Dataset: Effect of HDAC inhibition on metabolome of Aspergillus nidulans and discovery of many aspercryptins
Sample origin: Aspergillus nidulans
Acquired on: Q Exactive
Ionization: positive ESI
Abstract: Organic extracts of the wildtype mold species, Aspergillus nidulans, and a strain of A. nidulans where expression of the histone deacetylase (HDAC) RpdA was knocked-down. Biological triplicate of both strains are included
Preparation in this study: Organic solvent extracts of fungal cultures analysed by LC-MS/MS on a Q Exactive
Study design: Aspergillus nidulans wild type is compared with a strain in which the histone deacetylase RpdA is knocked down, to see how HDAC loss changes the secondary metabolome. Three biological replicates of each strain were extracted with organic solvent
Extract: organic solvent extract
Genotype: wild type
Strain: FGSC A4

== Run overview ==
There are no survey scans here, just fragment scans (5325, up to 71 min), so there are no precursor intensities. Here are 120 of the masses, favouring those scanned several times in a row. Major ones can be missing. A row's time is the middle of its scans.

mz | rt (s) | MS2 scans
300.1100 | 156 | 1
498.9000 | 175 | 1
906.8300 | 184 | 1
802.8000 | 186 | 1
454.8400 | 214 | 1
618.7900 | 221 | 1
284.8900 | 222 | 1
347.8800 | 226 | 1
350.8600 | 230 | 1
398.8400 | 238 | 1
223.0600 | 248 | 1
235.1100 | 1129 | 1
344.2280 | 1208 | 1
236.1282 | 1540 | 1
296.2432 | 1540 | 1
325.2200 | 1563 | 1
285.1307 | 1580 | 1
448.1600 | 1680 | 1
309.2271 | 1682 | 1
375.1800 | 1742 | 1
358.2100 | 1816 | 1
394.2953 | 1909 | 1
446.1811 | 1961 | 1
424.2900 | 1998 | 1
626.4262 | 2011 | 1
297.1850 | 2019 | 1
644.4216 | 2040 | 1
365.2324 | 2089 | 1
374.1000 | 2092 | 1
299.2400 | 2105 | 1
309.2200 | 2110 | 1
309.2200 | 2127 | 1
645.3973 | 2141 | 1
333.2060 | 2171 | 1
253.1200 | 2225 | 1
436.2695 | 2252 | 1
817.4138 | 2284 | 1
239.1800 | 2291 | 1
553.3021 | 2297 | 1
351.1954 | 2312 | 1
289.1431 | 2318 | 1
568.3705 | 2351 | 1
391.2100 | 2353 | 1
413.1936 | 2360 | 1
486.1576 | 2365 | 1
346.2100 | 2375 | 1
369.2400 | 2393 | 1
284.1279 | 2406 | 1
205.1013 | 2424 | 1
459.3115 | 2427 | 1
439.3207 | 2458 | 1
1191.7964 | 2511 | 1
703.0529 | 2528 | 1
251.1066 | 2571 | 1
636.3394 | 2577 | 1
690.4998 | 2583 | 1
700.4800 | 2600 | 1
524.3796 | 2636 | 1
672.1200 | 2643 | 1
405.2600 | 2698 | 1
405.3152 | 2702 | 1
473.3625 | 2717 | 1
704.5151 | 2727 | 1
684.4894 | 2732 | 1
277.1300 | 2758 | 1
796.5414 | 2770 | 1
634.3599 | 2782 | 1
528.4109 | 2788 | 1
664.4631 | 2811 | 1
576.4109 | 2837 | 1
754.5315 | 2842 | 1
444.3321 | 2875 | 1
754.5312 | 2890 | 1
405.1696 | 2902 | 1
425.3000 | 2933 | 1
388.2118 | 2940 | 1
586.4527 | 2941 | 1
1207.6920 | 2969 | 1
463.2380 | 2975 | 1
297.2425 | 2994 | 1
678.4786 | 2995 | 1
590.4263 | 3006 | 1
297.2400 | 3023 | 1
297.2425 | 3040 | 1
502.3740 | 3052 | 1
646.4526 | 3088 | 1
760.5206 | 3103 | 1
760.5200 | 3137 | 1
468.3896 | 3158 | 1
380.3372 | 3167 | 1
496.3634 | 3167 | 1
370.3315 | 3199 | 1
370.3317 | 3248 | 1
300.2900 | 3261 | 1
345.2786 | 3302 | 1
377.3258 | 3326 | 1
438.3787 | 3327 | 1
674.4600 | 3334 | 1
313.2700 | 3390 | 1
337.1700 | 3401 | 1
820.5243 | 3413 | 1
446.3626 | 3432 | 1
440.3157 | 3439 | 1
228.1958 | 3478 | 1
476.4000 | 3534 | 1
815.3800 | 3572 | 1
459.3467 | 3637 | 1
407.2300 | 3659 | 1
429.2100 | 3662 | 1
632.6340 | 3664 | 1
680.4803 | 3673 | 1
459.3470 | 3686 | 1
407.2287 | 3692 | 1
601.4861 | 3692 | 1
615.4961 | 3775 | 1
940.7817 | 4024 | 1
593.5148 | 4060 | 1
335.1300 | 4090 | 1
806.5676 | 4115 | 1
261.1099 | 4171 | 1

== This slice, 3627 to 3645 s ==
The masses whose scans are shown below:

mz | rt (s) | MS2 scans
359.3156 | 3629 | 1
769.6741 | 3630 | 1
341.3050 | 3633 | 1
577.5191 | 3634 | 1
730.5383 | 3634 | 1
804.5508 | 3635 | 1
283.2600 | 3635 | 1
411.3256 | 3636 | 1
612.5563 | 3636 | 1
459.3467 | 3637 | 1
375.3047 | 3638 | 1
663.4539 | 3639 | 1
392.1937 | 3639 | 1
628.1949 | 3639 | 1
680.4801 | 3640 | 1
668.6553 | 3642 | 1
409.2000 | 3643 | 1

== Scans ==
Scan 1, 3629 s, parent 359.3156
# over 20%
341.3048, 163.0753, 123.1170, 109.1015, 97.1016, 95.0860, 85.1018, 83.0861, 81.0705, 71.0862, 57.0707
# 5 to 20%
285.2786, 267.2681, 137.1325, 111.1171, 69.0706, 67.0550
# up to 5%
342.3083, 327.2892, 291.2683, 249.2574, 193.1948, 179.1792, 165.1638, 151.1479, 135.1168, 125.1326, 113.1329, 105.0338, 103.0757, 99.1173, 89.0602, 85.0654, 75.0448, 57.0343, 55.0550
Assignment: MG 18:0, C21H42O4, [M+H]+ (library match).
Peaks:
341.3048 C21H41O3+
285.2786 C18H37O2+
267.2681 C18H35O+
249.2574 C18H33+
179.1792 C13H23+
165.1638 C12H21+
151.1479 C11H19+
137.1325 C10H17+
135.1168 C10H15+
125.1326 C9H17+
123.1170 C9H15+
111.1171 C8H15+
109.1015 C8H13+
103.0757 C5H11O2+
99.1173 C7H15+
97.1016 C7H13+
95.0860 C7H11+
85.1018 C6H13+
85.0654 C5H9O+
83.0861 C6H11+
81.0705 C6H9+
75.0448 C3H7O2+
71.0862 C5H11+
69.0706 C5H9+
67.0550 C5H7+
57.0707 C4H9+
57.0343 C3H5O+
55.0550 C4H7+

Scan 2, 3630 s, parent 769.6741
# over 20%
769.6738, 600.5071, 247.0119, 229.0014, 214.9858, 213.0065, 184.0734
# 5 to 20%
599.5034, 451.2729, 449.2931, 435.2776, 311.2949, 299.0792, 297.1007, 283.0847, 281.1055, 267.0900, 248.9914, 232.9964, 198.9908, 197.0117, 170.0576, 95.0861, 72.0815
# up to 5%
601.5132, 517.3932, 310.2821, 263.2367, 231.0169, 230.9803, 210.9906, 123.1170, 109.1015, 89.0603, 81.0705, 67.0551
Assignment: Small ions: 109.1015 C8H13+, 95.0861 C7H11+, 81.0705 C6H9+, 72.0815 C4H10N+.

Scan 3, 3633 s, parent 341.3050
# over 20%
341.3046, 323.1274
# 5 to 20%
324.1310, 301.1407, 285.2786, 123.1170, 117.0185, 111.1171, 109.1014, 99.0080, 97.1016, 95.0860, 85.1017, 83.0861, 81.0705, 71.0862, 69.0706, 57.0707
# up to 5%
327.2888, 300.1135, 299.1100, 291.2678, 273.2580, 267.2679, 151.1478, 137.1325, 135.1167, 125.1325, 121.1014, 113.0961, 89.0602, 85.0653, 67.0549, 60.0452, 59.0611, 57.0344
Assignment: Comes out with scan 1, and together they fit one molecule, C21H42O4, as [M+H]+ there and [M+H-H2O]+ here. So this ion is probably C21H41O3+.
Peaks:
341.3046 C21H41O3+ (precursor)
285.2786 C18H37O2+
273.2580 C20H33+
151.1478 C11H19+
137.1325 C10H17+
125.1325 C9H17+
123.1170 C9H15+
111.1171 C8H15+
109.1014 C8H13+
97.1016 C7H13+
95.0860 C7H11+
85.1017 C6H13+
83.0861 C6H11+
81.0705 C6H9+
71.0862 C5H11+
69.0706 C5H9+
67.0549 C5H7+
57.0707 C4H9+
57.0344 C3H5O+

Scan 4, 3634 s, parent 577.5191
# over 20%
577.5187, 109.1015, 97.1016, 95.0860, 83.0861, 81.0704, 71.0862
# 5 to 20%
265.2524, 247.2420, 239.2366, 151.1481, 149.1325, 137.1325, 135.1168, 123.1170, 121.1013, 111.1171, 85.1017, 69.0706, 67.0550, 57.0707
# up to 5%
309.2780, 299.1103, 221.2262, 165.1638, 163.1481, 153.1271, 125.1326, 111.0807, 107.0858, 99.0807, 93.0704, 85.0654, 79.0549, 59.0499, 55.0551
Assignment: Ion formula C37H69O4+; adduct and structure open. (p = 1.00).
Peaks:
577.5187 C37H69O4+ (precursor)
265.2524 C18H33O+
247.2420 C18H31+
239.2366 C16H31O+
221.2262 C16H29+
165.1638 C12H21+
163.1481 C12H19+
153.1271 C10H17O+
151.1481 C11H19+
149.1325 C11H17+
137.1325 C10H17+
135.1168 C10H15+
125.1326 C9H17+
123.1170 C9H15+
121.1013 C9H13+
111.1171 C8H15+
111.0807 C7H11O+
109.1015 C8H13+
107.0858 C8H11+
99.0807 C6H11O+
97.1016 C7H13+
95.0860 C7H11+
93.0704 C7H9+
85.1017 C6H13+
85.0654 C5H9O+
83.0861 C6H11+
81.0704 C6H9+
79.0549 C6H7+
71.0862 C5H11+
69.0706 C5H9+
67.0550 C5H7+
59.0499 C3H7O+
57.0707 C4H9+
55.0551 C4H7+

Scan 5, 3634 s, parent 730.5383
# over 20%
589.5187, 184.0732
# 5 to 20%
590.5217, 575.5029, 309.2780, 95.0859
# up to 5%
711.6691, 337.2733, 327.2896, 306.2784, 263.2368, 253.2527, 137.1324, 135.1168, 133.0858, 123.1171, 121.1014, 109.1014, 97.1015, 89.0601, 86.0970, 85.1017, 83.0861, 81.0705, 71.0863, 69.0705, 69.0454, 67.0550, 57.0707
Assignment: Ion formula C40H77NO8P+; adduct and structure open. (p = 0.93).
Peaks:
589.5187 C38H69O4+
575.5029 C37H67O4+
184.0732 C5H15NO4P+
109.1014 C8H13+
95.0859 C7H11+
81.0705 C6H9+

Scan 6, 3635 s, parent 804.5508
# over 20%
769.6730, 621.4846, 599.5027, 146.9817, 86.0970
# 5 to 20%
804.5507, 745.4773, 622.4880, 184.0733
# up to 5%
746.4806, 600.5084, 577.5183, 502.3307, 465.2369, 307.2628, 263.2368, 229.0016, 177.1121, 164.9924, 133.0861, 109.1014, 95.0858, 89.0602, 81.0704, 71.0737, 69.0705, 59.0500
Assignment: Ion formula C44H80NNaO8P+; adduct and structure open. (p = 1.00).
Peaks:
804.5507 C44H80NNaO8P+ (precursor)
745.4773 C41H71NaO8P+
599.5027 C37H68NaO4+
146.9817 C2H5NaO4P+
86.0970 C5H12N+

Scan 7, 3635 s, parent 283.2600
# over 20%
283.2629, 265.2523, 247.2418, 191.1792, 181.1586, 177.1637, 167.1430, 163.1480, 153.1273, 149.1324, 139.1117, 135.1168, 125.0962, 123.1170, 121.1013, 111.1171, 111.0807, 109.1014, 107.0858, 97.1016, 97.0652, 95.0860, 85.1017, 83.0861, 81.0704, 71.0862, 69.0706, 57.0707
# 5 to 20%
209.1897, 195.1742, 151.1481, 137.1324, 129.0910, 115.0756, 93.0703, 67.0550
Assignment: Small ions: 83.0861 C6H11+, 81.0704 C6H9+, 71.0862 C5H11+, 69.0706 C5H9+, 67.0550 C5H7+.

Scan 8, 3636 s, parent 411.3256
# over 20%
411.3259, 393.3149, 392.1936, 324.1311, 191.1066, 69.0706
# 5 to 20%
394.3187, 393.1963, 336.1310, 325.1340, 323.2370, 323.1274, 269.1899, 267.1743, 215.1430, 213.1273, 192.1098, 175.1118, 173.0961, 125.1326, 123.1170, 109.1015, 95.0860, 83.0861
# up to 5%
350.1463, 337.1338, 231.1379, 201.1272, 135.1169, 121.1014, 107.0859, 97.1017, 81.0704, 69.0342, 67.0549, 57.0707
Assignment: Ion formula C28H43O2+; adduct and structure open. (p = 1.00).
Peaks:
411.3259 C28H43O2+ (precursor)
393.3149 C28H41O+
323.2370 C23H31O+
269.1899 C19H25O+
267.1743 C19H23O+
231.1379 C15H19O2+
215.1430 C15H19O+
213.1273 C15H17O+
191.1066 C12H15O2+
175.1118 C12H15O+
173.0961 C12H13O+
125.1326 C9H17+
123.1170 C9H15+
109.1015 C8H13+
95.0860 C7H11+
83.0861 C6H11+
81.0704 C6H9+
69.0706 C5H9+

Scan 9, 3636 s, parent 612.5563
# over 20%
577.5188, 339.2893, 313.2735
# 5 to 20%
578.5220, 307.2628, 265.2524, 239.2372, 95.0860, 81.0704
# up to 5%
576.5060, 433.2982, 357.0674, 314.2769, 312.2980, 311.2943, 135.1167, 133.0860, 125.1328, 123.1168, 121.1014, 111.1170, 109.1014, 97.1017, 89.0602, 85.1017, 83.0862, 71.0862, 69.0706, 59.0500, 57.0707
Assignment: The fragments point to diacylglycerol: DG 16:0_18:1, C37H70O5, [M+NH4]+.
Peaks:
577.5188 C37H69O4+
339.2893 C21H39O3+
313.2735 C19H37O3+
265.2524 C18H33O+
239.2372 C16H31O+
109.1014 C8H13+
95.0860 C7H11+
85.1017 C6H13+
83.0862 C6H11+
81.0704 C6H9+

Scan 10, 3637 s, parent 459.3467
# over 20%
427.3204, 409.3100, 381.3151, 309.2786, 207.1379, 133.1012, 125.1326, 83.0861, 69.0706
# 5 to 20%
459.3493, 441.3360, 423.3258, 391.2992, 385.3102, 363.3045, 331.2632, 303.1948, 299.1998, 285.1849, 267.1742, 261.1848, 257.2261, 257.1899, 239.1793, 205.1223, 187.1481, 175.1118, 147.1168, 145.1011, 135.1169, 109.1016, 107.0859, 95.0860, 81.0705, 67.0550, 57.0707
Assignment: Ion formula C29H47O4+; adduct and structure open. (p = 0.99).
Peaks:
459.3493 C29H47O4+ (precursor)
441.3360 C29H45O3+
427.3204 C28H43O3+
423.3258 C29H43O2+
409.3100 C28H41O2+
391.2992 C28H39O+
385.3102 C26H41O2+
381.3151 C27H41O+
363.3045 C27H39+
331.2632 C22H35O2+
309.2786 C20H37O2+
285.1849 C19H25O2+
261.1848 C17H25O2+
257.1899 C18H25O+
239.1793 C18H23+
207.1379 C13H19O2+
205.1223 C13H17O2+
187.1481 C14H19+
175.1118 C12H15O+
147.1168 C11H15+
145.1011 C11H13+
135.1169 C10H15+
133.1012 C10H13+
125.1326 C9H17+
109.1016 C8H13+
107.0859 C8H11+
95.0860 C7H11+
83.0861 C6H11+
81.0705 C6H9+
69.0706 C5H9+
67.0550 C5H7+
57.0707 C4H9+

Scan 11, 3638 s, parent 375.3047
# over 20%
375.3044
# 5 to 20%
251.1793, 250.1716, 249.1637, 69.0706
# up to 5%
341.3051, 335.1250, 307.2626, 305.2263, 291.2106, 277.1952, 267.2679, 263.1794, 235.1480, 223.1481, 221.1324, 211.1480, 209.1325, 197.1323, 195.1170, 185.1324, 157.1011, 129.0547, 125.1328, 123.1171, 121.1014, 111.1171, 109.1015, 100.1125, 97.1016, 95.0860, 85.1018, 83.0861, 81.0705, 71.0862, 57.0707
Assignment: Ion formula C28H39+; adduct and structure open. (p = 1.00).
Peaks:
375.3044 C28H39+ (precursor)
305.2263 C23H29+
291.2106 C22H27+
277.1952 C21H25+
263.1794 C20H23+
251.1793 C19H23+
250.1716 C19H22+•
249.1637 C19H21+
235.1480 C18H19+
223.1481 C17H19+
221.1324 C17H17+
211.1480 C16H19+
209.1325 C16H17+
197.1323 C15H17+
195.1170 C15H15+
157.1011 C12H13+
125.1328 C9H17+
123.1171 C9H15+
121.1014 C9H13+
111.1171 C8H15+
109.1015 C8H13+
97.1016 C7H13+
95.0860 C7H11+
85.1018 C6H13+
83.0861 C6H11+
81.0705 C6H9+
71.0862 C5H11+
69.0706 C5H9+
57.0707 C4H9+

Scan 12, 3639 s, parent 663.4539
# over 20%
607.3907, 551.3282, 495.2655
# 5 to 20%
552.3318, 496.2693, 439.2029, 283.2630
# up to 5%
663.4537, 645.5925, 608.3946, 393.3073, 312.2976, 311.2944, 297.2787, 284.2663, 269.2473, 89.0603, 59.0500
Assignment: [M+H]+ of C42H63O4P; probably Tris(2,4-di-tert-butylphenyl)phosphate, CC(C)(C)c1ccc(OP(=O)(Oc2ccc(C(C)(C)C)cc2C(C)(C)C)Oc2ccc(C(C)(C)C)cc2C(C)(C)C)c(C(C)(C)C)c1 or a near isomer. (p = 0.74). Likely class: Organic phosphoric acids and derivatives.
Structure candidates for C42H63O4P [M+H]+, most likely first:
Tris(2,4-di-tert-butylphenyl)phosphate, CC(C)(C)c1ccc(OP(=O)(Oc2ccc(C(C)(C)C)cc2C(C)(C)C)Oc2ccc(C(C)(C)C)cc2C(C)(C)C)c(C(C)(C)C)c1 (0.39)
tris(3,5-ditert-butylphenyl) phosphate, CC(C)(C)c1cc(OP(=O)(Oc2cc(C(C)(C)C)cc(C(C)(C)C)c2)Oc2cc(C(C)(C)C)cc(C(C)(C)C)c2)cc(C(C)(C)C)c1 (0.04)
other (0.57)
Peaks:
663.4537 C42H64O4P+ (precursor)
607.3907 C38H56O4P+
551.3282 C34H48O4P+
495.2655 C30H40O4P+
439.2029 C26H32O4P+

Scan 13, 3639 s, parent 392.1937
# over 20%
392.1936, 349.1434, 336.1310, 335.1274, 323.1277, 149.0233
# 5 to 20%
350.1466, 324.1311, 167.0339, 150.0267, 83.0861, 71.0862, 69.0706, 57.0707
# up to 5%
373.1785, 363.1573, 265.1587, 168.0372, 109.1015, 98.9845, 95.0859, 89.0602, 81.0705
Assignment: Small ions: 83.0861 C6H11+, 71.0862 C5H11+, 69.0706 C5H9+.

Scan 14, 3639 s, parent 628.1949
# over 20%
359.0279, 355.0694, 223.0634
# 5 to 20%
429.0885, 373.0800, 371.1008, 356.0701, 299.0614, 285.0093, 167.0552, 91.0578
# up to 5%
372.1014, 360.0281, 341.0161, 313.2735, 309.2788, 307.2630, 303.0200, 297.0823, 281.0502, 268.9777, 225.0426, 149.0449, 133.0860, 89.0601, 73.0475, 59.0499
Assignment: Likely siloxane background ion. (p = 0.95)

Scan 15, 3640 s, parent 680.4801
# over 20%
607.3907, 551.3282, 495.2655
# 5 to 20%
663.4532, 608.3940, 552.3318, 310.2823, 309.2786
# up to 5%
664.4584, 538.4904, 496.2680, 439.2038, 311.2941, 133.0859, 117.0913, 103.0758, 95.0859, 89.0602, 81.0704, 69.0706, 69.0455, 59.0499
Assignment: Tentatively Tris(2,4-di-tert-butylphenyl)phosphate, CC(C)(C)c1ccc(OP(=O)(Oc2ccc(C(C)(C)C)cc2C(C)(C)C)Oc2ccc(C(C)(C)C)cc2C(C)(C)C)c(C(C)(C)C)c1 (C42H63O4P, [M+NH4]+). (p = 0.51).
Structure candidates for C42H63O4P [M+NH4]+, most likely first:
Tris(2,4-di-tert-butylphenyl)phosphate, CC(C)(C)c1ccc(OP(=O)(Oc2ccc(C(C)(C)C)cc2C(C)(C)C)Oc2ccc(C(C)(C)C)cc2C(C)(C)C)c(C(C)(C)C)c1 (0.51)
other (0.49)
Peaks:
663.4532 C42H64O4P+
607.3907 C38H56O4P+
551.3282 C34H48O4P+
495.2655 C30H40O4P+

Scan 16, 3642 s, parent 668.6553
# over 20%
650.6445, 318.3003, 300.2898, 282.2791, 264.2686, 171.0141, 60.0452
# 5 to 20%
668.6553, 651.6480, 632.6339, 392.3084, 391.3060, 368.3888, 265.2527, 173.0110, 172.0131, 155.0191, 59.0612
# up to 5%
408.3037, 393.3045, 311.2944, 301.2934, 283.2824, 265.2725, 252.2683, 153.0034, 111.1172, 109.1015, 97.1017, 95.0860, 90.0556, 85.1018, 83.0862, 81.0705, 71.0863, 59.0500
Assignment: Likely formula C42H85NO4 ([M+H]+, ion C42H86NO4+). (p = 0.94). Likely class: Sphingolipids.
Peaks:
668.6553 C42H86NO4+ (precursor)
650.6445 C42H84NO3+
632.6339 C42H82NO2+
368.3888 C24H50NO+
318.3003 C18H40NO3+
311.2944 C20H39O2+
300.2898 C18H38NO2+
282.2791 C18H36NO+
265.2527 C18H33O+
264.2686 C18H34N+
252.2683 C17H34N+
95.0860 C7H11+
60.0452 C2H6NO+

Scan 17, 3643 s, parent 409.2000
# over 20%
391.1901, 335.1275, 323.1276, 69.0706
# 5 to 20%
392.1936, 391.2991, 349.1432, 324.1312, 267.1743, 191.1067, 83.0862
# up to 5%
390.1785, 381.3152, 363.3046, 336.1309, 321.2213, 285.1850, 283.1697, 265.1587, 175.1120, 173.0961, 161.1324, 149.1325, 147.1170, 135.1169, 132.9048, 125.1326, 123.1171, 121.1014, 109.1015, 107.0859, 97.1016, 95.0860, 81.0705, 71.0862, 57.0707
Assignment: Likely formula C25H28O5 ([M+H]+, ion C25H29O5+). (p = 0.95).
Structure candidates for C25H28O5 [M+H]+, most likely first:
C=C(C)C1COc2c(C)cc3oc4c(CCC(C)C)ccc(O)c4c(=O)c3c2C1O (in silico) (0.07)
Emericellin, CC(C)=CCOc1c(C)cc2oc3c(CC=C(C)C)ccc(O)c3c(=O)c2c1CO (0.05)
other (0.88)
Peaks:
391.1901 C25H27O4+
349.1432 C22H21O4+
335.1275 C21H19O4+
323.1276 C20H19O4+
267.1743 C19H23O+
191.1067 C12H15O2+
83.0862 C6H11+
69.0706 C5H9+

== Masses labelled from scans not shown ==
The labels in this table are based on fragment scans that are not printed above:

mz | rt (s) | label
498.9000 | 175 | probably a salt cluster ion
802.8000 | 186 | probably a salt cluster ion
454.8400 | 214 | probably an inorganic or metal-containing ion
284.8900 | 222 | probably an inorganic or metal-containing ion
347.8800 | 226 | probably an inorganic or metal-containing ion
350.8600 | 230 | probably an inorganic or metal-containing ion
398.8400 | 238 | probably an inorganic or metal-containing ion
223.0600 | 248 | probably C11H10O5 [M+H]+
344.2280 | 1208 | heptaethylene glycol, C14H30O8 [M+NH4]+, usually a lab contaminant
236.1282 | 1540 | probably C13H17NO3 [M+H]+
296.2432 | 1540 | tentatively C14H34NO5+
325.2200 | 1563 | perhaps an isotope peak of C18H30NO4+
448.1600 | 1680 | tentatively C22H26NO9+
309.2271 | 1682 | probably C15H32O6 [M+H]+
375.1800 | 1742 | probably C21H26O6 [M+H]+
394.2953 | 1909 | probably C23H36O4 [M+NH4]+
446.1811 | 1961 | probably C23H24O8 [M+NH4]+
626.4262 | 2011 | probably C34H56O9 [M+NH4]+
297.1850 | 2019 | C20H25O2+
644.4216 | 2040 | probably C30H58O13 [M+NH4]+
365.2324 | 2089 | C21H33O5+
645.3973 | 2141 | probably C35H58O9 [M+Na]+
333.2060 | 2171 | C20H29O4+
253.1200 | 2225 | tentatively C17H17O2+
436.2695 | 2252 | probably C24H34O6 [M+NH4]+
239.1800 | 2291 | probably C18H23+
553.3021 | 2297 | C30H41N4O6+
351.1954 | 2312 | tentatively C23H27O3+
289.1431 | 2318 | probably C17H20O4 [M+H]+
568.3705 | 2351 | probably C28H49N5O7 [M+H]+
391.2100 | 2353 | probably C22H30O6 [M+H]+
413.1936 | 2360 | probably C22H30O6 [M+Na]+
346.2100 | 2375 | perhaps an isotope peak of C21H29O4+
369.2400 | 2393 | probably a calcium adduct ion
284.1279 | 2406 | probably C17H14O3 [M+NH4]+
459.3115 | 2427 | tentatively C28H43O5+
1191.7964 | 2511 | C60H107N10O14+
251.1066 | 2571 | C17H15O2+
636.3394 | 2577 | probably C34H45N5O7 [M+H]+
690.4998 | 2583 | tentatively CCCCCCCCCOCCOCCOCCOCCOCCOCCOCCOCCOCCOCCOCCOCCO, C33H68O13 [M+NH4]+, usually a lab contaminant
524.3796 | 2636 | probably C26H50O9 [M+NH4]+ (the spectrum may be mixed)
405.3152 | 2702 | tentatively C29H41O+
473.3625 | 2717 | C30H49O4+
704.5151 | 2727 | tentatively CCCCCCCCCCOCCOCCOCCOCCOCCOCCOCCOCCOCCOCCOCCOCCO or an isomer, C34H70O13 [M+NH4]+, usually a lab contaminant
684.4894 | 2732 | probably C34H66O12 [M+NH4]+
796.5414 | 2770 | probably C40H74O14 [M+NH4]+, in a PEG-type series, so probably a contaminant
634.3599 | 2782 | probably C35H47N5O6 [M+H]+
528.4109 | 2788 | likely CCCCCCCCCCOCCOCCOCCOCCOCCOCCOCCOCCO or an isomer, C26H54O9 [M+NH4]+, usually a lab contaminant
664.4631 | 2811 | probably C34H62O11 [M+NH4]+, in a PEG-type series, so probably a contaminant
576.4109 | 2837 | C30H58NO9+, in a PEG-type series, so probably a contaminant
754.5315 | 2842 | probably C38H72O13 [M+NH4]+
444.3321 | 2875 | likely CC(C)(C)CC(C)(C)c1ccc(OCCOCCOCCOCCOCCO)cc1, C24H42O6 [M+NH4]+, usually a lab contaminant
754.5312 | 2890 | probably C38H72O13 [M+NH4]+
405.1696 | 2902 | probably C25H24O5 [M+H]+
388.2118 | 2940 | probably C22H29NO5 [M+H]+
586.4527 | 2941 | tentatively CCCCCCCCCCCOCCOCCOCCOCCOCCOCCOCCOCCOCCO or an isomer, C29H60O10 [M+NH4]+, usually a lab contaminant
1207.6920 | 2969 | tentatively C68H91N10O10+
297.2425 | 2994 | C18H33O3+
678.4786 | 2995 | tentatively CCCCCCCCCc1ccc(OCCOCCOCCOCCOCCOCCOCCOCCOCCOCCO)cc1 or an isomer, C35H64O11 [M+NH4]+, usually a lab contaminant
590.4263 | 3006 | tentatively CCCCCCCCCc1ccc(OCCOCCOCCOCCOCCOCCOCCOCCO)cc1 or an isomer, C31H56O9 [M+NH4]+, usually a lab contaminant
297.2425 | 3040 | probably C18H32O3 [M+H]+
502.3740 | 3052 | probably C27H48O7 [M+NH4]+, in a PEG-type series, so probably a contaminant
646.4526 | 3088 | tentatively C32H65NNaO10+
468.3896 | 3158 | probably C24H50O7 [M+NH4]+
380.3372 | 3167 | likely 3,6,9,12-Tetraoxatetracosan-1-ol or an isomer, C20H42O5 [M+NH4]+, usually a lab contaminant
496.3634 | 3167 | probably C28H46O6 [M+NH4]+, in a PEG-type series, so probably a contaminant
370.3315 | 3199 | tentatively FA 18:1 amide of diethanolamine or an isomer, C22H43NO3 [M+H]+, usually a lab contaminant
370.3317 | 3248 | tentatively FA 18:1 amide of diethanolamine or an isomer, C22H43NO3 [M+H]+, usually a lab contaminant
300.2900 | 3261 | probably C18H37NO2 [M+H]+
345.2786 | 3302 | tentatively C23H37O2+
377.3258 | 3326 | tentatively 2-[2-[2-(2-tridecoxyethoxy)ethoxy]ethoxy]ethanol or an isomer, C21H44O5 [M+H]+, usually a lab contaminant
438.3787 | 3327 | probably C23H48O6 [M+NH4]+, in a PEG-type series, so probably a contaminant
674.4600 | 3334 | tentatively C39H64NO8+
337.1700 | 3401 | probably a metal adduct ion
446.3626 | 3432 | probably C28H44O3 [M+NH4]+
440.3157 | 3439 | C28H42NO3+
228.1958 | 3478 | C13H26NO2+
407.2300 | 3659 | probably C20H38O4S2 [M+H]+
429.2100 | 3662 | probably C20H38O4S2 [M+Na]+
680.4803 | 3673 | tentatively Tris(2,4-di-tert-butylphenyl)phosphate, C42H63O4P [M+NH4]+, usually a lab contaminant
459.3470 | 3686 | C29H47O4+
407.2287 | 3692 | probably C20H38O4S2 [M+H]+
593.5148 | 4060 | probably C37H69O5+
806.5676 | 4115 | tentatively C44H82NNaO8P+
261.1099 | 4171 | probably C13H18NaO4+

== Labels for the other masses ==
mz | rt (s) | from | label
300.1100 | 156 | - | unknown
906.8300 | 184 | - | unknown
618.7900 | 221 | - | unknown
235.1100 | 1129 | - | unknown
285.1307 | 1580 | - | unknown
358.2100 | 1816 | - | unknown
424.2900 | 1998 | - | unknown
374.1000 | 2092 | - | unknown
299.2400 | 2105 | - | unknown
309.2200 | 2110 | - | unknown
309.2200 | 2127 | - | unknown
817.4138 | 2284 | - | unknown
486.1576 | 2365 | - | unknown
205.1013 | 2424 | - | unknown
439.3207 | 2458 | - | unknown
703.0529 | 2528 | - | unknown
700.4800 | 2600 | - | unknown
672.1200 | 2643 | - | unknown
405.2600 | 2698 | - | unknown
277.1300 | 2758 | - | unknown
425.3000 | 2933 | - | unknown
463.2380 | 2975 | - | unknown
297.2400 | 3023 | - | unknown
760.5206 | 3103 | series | probably an ethoxylated polymer, one of a series with steps of C2H4O
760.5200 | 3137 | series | probably an ethoxylated polymer, one of a series with steps of C2H4O
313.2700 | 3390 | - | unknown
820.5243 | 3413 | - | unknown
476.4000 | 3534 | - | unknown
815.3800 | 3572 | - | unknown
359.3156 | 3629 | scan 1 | putatively MG 18:0, C21H42O4 [M+H]+
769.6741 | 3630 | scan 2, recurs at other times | unknown (perhaps background, or a peak's tail)
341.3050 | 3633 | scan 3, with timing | probably [M+H-H2O]+ of the molecule that gives 359.3156 (putatively MG 18:0)
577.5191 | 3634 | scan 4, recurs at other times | C37H69O4+ (perhaps background, or a peak's tail)
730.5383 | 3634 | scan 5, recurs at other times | C40H77NO8P+ (perhaps background, or a peak's tail)
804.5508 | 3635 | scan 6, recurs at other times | C44H80NNaO8P+ (perhaps background, or a peak's tail)
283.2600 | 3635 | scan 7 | unknown
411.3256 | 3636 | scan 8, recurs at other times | C28H43O2+ (perhaps background, or a peak's tail)
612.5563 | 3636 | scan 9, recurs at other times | DG 16:0_18:1, C37H70O5 [M+NH4]+ (perhaps background, or a peak's tail)
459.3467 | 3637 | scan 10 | C29H47O4+
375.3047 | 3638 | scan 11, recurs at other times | C28H39+ (perhaps background, or a peak's tail)
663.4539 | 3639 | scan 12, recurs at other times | likely Tris(2,4-di-tert-butylphenyl)phosphate or an isomer, C42H63O4P [M+H]+, usually a lab contaminant (perhaps background, or a peak's tail)
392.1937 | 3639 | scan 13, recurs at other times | unknown (perhaps background, or a peak's tail)
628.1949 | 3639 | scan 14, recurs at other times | probably a siloxane background ion (perhaps background, or a peak's tail)
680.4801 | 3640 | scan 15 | tentatively Tris(2,4-di-tert-butylphenyl)phosphate, C42H63O4P [M+NH4]+, usually a lab contaminant
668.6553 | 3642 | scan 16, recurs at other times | probably C42H85NO4 [M+H]+ (perhaps background, or a peak's tail)
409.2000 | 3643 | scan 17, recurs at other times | probably C25H28O5 [M+H]+ (perhaps background, or a peak's tail)
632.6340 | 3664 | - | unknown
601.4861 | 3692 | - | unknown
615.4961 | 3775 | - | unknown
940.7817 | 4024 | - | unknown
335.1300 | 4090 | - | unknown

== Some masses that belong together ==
- At 3629 s, 2 masses probably come from one molecule, putatively MG 18:0 (C21H42O4): 359.3156 [M+H]+ and 341.3050 [M+H-H2O]+.